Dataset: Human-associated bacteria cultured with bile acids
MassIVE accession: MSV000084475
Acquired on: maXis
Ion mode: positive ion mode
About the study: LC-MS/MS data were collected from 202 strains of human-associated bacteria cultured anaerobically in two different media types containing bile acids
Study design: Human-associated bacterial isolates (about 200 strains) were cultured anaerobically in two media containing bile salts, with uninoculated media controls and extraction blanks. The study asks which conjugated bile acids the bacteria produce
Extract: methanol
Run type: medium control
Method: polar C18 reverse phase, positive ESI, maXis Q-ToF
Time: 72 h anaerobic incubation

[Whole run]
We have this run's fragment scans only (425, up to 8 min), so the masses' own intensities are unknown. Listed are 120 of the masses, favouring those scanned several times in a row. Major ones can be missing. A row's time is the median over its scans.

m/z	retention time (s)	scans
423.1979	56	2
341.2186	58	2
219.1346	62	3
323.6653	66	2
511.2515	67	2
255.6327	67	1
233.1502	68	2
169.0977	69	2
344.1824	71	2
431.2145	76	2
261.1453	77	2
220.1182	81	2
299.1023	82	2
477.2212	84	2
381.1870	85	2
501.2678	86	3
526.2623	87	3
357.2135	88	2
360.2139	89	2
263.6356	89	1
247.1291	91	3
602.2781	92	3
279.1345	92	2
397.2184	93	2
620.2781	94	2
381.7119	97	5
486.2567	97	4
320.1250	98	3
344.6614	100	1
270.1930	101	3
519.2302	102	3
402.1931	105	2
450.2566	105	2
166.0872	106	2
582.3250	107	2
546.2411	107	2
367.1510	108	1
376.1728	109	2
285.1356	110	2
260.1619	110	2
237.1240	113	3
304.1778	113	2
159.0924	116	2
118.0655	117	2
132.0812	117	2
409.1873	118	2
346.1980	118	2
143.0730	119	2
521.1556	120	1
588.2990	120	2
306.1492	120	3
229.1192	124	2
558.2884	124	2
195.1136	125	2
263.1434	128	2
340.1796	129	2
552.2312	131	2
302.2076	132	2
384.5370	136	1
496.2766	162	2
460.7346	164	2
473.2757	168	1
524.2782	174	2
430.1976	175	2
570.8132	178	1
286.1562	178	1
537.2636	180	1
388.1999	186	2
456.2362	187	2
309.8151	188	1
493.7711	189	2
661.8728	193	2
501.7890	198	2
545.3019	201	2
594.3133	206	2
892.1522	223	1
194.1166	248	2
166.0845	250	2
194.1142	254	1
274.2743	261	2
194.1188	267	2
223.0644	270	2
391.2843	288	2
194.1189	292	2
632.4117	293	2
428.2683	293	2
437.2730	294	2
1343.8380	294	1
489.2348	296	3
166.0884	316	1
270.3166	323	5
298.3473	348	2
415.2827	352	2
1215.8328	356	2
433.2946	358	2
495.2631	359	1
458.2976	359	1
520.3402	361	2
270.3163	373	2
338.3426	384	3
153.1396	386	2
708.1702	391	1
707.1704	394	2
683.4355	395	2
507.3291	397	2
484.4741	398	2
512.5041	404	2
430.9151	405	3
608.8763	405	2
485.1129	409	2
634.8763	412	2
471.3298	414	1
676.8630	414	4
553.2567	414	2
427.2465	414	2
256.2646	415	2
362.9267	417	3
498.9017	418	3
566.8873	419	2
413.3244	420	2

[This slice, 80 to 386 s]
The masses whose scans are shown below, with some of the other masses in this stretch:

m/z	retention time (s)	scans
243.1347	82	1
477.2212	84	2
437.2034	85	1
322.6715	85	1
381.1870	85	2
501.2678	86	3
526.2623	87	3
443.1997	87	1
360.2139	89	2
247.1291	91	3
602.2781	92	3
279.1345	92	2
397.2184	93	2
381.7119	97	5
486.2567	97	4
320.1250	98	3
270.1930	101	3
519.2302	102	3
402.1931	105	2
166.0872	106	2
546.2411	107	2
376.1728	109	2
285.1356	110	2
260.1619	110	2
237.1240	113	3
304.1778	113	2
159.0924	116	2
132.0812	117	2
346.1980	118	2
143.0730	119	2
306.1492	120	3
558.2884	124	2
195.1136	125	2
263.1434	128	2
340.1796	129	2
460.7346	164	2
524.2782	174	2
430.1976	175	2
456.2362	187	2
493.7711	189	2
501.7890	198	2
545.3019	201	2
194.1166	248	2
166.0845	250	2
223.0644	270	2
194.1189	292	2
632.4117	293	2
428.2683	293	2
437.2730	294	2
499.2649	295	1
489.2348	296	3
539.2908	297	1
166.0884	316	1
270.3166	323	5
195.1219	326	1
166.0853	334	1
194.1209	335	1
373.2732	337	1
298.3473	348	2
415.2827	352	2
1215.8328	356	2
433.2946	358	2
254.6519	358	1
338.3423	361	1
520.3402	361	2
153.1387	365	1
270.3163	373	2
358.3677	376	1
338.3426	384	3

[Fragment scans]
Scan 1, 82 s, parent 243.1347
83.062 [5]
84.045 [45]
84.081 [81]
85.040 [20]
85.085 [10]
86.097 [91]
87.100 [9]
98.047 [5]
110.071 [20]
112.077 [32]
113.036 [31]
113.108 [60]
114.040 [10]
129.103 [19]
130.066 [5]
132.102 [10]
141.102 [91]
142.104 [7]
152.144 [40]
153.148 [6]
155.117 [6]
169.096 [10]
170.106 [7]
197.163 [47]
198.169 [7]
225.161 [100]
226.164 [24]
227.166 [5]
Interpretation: Ion formula C11H19N2O4+; adduct and structure open. A better scan would help confirm this.

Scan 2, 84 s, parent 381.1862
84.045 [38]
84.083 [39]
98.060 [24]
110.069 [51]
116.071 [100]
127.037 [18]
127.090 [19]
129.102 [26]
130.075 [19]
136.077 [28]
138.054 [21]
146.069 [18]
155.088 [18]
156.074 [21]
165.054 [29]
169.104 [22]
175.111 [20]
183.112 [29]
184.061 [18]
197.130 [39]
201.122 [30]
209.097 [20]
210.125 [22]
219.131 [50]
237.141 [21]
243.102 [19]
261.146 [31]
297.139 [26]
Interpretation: Tentative composition C15H29N2O9+. This spectrum alone may not be enough to confirm it.

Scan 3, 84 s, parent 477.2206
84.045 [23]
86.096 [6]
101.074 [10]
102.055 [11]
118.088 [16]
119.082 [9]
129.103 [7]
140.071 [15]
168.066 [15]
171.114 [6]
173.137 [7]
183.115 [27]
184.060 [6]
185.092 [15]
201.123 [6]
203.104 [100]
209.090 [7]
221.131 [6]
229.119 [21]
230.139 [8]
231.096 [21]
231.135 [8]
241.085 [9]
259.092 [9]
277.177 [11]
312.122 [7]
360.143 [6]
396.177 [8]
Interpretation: Reads as magnesium adduct ion (MgC15H39N3O10S+). (p = 0.54)

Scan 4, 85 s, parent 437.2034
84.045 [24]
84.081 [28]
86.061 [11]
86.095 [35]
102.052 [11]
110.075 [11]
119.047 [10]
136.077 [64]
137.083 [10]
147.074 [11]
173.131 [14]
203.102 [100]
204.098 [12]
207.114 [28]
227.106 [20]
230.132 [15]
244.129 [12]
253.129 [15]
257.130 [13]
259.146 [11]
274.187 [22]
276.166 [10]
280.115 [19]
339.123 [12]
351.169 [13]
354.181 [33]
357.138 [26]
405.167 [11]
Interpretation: Tentative composition C20H29N4O7+. A better scan would help confirm this. (p = 0.77).
Peaks:
  84.045 C4H6NO+
  84.081 C5H10N+
  86.061 C4H8NO+
  119.047 C6H5N3+•
  203.102 C8H15N2O4+
  204.098 C7H14N3O4+
  227.106 C15H15O2+
  244.129 C10H18N3O4+
  280.115 C9H18N3O7+
  351.169 C18H25NO6+•
  357.138 C14H21N4O7+

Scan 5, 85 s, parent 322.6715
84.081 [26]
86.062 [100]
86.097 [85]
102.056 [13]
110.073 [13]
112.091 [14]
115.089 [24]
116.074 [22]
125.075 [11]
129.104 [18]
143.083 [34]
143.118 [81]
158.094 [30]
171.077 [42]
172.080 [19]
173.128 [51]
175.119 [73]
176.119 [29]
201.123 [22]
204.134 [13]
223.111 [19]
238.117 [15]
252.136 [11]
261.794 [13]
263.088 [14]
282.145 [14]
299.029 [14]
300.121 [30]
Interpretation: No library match. No formula scored well. Low-mass fragments fit 86.097 C5H12N+, 84.081 C5H10N+.

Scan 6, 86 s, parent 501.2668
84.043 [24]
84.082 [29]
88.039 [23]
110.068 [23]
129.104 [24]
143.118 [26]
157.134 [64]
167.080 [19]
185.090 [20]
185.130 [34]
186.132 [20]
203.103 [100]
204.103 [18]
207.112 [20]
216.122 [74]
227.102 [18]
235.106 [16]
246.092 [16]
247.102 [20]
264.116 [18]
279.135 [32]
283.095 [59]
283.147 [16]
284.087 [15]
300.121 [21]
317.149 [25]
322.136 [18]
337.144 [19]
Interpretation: C21H37N6O8+; most likely C21H36N6O8 as [M+H]+. No structure assigned. (p = 0.87). Likely class: Polypeptides. A better scan would help confirm this.
Peaks:
  84.082 C5H10N+
  88.039 C3H6NO2+
  143.118 C7H15N2O+
  157.134 C8H17N2O+
  167.080 C6H9N5O+•
  185.090 C6H11N5O2+•
  203.103 C8H15N2O4+
  204.103 C12H14NO2+
  207.112 C11H15N2O2+
  227.102 C10H15N2O4+
  279.135 C14H19N2O4+
  284.087 C11H14N3O6+
  322.136 C10H20N5O7+
  337.144 C19H19N3O3+•

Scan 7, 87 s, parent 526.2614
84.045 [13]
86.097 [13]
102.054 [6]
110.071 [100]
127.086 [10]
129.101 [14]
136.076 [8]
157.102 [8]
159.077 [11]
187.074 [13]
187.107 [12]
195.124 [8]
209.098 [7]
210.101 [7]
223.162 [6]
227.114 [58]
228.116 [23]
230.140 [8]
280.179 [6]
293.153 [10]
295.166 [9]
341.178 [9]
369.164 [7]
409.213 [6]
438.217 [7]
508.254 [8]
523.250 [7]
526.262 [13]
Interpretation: C22H36N7O8+; most likely C22H35N7O8 as [M+H]+. No structure assigned. (p = 0.92). Likely class: Polypeptides. A better scan would help confirm this.
Peaks:
  84.045 C4H6NO+
  86.097 C5H12N+
  110.071 C5H8N3+
  127.086 C6H11N2O+
  136.076 C8H10NO+
  159.077 C6H11N2O3+
  187.107 C8H15N2O3+
  195.124 C9H15N4O+
  227.114 C9H15N4O3+
  230.140 C12H16N5+
  295.166 C15H23N2O4+
  341.178 C10H25N6O7+
  508.254 C22H34N7O7+
  526.262 precursor
Ranked candidates for C22H35N7O8 [M+H]+:
  12% CCC(C)C(NC(=O)CNC(=O)C(N)CCC(=O)O)C(=O)NC(Cc1cnc[nH]1)C(=O)NC(C)C(=O)O (in silico)
  7% CC(C)CC(NC(=O)CNC(=O)C(N)CCC(=O)O)C(=O)NC(Cc1cnc[nH]1)C(=O)NC(C)C(=O)O
  81% not listed

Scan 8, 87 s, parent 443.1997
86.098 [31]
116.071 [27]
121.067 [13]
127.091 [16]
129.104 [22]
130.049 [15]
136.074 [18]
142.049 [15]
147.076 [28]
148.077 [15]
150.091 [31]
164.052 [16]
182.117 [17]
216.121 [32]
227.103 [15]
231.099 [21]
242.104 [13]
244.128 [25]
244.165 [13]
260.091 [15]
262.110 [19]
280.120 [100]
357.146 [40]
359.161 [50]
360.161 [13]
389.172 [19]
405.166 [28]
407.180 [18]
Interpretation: Tentative composition C20H31N2O9+. (p = 0.72).
Peaks:
  116.071 C5H10NO2+
  130.049 C5H8NO3+
  142.049 C6H8NO3+
  147.076 C5H11N2O3+
  150.091 C9H12NO+
  182.117 C10H16NO2+
  227.103 C10H15N2O4+
  242.104 C14H14N2O2+•
  262.110 C17H14N2O+•
  280.120 C17H16N2O2+•
  357.146 C19H21N2O5+
  359.161 C19H23N2O5+
  389.172 C20H25N2O6+
  407.180 C20H27N2O7+
Ranked candidates for C20H30N2O9 [M+H]+:
  6% CC(C)C(NC(=O)C(Cc1ccc(O)cc1)NCC(=O)C(O)C(O)C(O)CO)C(=O)O (in silico)
  5% CC(C)C(NC(=O)C(Cc1ccc(O)cc1)NCC1(O)OC(CO)C(O)C1O)C(=O)O (in silico)
  89% not listed

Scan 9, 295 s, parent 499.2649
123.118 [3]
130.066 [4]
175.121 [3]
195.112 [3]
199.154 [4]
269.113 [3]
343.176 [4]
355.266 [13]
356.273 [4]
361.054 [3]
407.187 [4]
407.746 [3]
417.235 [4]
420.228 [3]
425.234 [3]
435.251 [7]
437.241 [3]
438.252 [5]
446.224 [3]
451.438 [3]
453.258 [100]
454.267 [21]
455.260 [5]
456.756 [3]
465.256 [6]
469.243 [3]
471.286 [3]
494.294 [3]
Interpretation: Tentative composition C27H40NaO7+. A better scan would help confirm this.

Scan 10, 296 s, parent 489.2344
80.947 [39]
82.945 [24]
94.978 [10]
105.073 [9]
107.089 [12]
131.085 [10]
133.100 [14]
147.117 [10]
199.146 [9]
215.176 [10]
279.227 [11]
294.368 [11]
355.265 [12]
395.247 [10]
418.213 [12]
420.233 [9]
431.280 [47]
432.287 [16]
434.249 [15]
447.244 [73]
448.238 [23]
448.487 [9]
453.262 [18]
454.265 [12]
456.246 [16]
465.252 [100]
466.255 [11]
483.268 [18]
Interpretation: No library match. No formula scored well. Low-mass fragments fit 147.117 C11H15+, 131.085 C10H11+.

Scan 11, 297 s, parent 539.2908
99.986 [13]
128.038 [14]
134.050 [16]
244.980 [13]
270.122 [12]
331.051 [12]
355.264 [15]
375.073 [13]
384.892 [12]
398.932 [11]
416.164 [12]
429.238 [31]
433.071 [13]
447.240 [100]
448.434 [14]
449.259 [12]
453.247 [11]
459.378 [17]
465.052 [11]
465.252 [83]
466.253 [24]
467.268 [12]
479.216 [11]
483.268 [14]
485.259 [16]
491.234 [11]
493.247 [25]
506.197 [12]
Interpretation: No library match. No formula scored well. Losses from the precursor: C2H6O to 493.247, 3 H2O to 485.259.

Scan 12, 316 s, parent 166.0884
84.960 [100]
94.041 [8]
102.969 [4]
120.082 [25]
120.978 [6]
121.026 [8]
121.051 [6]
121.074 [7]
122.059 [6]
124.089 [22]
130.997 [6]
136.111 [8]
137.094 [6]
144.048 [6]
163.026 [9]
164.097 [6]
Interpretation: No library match. No formula scored well. Losses from the precursor: CH2O2 to 120.082.

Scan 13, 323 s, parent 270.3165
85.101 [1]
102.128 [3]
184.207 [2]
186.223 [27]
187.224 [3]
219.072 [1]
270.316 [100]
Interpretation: Ion formula C18H40N+; adduct and structure open. A better scan would help confirm this.

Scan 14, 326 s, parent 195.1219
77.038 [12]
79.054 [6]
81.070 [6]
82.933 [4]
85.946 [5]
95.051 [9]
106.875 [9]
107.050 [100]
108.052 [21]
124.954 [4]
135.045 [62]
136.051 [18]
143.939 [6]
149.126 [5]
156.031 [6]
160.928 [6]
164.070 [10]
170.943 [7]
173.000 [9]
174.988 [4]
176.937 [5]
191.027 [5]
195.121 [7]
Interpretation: Ion formula C11H16NO2+; adduct and structure open. What was isolated is the M+1 isotope of that ion. (p = 0.95)

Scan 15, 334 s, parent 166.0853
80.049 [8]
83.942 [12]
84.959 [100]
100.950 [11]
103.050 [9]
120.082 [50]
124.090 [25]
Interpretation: Ion formula C9H12NO2+; adduct and structure open. A better scan would help confirm this. Some main peaks are unassigned, so the spectrum may be mixed.

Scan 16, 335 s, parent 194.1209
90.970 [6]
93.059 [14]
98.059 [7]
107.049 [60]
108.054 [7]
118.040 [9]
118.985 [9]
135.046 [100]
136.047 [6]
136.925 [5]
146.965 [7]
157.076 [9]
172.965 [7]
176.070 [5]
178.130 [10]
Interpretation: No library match. No formula scored well.

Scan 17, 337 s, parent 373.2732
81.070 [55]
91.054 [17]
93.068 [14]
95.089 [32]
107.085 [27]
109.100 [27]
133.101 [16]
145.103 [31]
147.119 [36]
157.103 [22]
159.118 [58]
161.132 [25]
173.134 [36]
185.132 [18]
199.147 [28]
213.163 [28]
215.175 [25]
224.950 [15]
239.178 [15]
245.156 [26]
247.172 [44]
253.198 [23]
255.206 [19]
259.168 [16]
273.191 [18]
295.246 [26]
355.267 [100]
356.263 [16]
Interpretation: Ion formula C24H37O3+; adduct and structure open.

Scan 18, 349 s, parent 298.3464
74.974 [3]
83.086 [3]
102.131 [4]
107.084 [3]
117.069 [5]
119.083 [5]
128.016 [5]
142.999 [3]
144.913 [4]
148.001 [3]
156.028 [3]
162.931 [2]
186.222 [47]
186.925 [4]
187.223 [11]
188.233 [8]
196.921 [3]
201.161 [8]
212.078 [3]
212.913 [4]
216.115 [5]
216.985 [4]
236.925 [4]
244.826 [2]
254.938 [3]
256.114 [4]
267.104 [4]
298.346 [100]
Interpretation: Tentative composition C20H44N+. (p = 0.86). Likely class: Organonitrogen compounds.
Peaks:
  83.086 C6H11+
  186.222 C12H28N+
  298.346 precursor

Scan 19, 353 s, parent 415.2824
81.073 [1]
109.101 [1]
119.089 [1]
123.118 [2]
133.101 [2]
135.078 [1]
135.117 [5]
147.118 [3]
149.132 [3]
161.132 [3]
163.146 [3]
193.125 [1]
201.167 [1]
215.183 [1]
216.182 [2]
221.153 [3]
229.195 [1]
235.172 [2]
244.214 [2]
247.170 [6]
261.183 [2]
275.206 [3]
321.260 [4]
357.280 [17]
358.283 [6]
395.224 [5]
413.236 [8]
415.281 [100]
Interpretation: Tentatively Deoxycholic acid, CC(CCC(=O)O)C1CCC2C3CCC4CC(O)CCC4(C)C3CC(O)C12C or a related isomer (C24H40O4, [M+Na]+). (p = 0.56). Likely class: Steroids and steroid derivatives.
Peaks:
  109.101 C8H13+
  123.118 C9H15+
  133.101 C10H13+
  135.078 C7H12NaO+
  135.117 C10H15+
  149.132 C11H17+
  161.132 C12H17+
  221.153 C14H21O2+
  229.195 C17H25+
  247.170 C16H23O2+
  357.280 C24H37O2+
  415.281 precursor
Ranked candidates for C24H40O4 [M+Na]+:
  26% Deoxycholic acid, CC(CCC(=O)O)C1CCC2C3CCC4CC(O)CCC4(C)C3CC(O)C12C
  5% ChenoDeoxyCholic acid, CC(CCC(=O)O)C1CCC2C3C(O)CC4CC(O)CCC4(C)C3CCC12C
  4% 1beta,3alpha-Dihydroxy-5beta-cholan-24-oic Acid, CC(CCC(=O)O)C1CCC2C3CCC4CC(O)CC(O)C4(C)C3CCC12C
  3% Hyodeoxycholic acid, CC(CCC(=O)O)C1CCC2C3CC(O)C4CC(O)CCC4(C)C3CCC12C
  62% not listed

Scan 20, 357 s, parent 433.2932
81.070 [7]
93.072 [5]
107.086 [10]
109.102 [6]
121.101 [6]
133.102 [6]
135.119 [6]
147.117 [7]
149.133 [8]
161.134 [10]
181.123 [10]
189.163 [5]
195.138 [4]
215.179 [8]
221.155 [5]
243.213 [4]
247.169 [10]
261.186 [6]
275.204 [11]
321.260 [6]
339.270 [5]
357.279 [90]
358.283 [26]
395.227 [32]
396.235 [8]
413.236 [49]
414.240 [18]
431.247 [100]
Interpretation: Ion formula C24H42NaO5+; adduct and structure open. This ion alone may not settle the call. Some main peaks are unassigned, so the spectrum may be mixed.

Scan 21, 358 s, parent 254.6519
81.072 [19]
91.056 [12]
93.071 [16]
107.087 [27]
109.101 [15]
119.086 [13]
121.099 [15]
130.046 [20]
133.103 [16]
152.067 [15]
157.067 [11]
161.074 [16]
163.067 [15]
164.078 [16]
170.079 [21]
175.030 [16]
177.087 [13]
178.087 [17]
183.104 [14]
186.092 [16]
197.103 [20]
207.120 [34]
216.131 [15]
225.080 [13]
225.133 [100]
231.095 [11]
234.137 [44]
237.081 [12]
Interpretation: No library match. No formula scored well.

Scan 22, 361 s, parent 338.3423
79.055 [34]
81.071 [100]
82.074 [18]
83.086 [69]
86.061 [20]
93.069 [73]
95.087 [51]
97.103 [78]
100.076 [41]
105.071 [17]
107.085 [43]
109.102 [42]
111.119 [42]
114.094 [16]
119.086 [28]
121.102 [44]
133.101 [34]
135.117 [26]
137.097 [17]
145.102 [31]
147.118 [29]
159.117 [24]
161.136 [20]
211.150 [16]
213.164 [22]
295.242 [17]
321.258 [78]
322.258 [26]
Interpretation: Ion formula C22H44NO+; adduct and structure open. A better scan would help confirm this.

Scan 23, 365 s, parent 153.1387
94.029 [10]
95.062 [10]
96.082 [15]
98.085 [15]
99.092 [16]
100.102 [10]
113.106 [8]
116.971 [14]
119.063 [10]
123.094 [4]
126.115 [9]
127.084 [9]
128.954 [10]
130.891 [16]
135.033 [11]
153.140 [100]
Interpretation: Ion formula C9H17N2+; adduct and structure open.

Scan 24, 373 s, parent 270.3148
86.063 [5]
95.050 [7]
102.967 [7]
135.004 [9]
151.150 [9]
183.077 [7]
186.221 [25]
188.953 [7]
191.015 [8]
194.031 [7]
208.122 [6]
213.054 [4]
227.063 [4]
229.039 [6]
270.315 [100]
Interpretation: Tentative composition C18H40N+.

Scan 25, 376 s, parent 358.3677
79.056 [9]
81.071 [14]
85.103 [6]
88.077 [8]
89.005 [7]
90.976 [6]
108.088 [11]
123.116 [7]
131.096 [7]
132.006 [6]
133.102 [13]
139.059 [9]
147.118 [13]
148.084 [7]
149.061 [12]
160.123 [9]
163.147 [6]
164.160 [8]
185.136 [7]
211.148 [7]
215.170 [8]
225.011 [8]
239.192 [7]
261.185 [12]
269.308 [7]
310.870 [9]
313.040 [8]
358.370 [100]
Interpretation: Tentative composition C22H48NO2+. A better scan would help confirm this.

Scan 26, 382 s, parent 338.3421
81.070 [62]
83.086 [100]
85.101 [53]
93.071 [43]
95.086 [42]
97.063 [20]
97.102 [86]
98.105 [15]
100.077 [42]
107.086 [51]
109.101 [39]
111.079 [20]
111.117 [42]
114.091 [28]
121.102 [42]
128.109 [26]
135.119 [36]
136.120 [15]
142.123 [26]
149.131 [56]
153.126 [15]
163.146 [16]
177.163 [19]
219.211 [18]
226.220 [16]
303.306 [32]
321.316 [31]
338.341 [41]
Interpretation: C22H44NO+; most likely C22H43NO as [M+H]+. No structure assigned. (p = 0.95). Likely class: Fatty Acyls.
Peaks:
  81.070 C6H9+
  83.086 C6H11+
  85.101 C6H13+
  93.071 C7H9+
  95.086 C7H11+
  97.102 C7H13+
  100.077 C5H10NO+
  107.086 C8H11+
  109.101 C8H13+
  111.117 C8H15+
  114.091 C6H12NO+
  121.102 C9H13+
  142.123 C8H16NO+
  149.131 C11H17+
  177.163 C13H21+
  303.306 C22H39+
  321.316 C22H41O+
  338.341 precursor

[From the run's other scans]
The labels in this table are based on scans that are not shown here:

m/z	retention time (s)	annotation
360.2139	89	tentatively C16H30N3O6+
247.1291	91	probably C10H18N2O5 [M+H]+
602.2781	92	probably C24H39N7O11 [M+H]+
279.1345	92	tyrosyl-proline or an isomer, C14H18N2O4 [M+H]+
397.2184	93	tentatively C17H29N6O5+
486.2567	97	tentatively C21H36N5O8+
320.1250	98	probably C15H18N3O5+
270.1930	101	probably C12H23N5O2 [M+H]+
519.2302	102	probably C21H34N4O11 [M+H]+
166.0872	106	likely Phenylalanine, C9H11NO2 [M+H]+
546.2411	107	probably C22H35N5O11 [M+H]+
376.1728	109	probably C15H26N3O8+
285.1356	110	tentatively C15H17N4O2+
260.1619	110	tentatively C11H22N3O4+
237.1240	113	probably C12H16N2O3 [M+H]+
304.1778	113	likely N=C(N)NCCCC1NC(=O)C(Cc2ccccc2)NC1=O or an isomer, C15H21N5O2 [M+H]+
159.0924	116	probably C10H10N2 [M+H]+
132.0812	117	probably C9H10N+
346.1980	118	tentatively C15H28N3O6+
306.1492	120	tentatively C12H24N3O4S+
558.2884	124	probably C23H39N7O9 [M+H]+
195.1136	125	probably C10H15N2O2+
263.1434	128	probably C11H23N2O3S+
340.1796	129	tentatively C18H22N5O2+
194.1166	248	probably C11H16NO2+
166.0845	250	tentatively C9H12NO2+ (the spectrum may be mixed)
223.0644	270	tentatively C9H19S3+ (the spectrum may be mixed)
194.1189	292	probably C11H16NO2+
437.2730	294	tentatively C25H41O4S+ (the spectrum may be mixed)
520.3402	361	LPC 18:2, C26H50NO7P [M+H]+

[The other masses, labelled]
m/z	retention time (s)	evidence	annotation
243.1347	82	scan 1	probably C11H19N2O4+
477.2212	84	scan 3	probably a magnesium adduct ion
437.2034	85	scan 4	tentatively C20H29N4O7+
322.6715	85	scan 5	unlabelled
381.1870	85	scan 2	tentatively C15H29N2O9+
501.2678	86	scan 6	probably C21H36N6O8 [M+H]+
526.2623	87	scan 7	probably C22H35N7O8 [M+H]+
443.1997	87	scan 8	tentatively C20H31N2O9+
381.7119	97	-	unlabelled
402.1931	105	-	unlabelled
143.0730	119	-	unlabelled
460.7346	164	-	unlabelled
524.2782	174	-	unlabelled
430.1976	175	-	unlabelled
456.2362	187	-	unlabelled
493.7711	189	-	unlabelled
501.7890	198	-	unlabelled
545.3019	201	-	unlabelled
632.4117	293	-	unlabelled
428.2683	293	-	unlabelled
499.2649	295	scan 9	tentatively C27H40NaO7+
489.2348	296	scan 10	unlabelled
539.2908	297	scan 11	unlabelled
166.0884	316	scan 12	unlabelled
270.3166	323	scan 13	probably C18H40N+
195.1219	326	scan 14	perhaps an isotope peak of C11H16NO2+
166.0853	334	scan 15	probably C9H12NO2+ (the spectrum may be mixed)
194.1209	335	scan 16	unlabelled
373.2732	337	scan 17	probably C24H37O3+
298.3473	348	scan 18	tentatively C20H44N+
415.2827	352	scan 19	tentatively Deoxycholic acid or an isomer, C24H40O4 [M+Na]+
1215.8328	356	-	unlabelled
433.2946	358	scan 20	probably C24H42NaO5+ (the spectrum may be mixed)
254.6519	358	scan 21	unlabelled
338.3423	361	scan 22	probably C22H44NO+
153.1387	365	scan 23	probably C9H17N2+
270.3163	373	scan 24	tentatively C18H40N+
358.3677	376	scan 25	tentatively C22H48NO2+
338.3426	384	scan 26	probably C22H43NO [M+H]+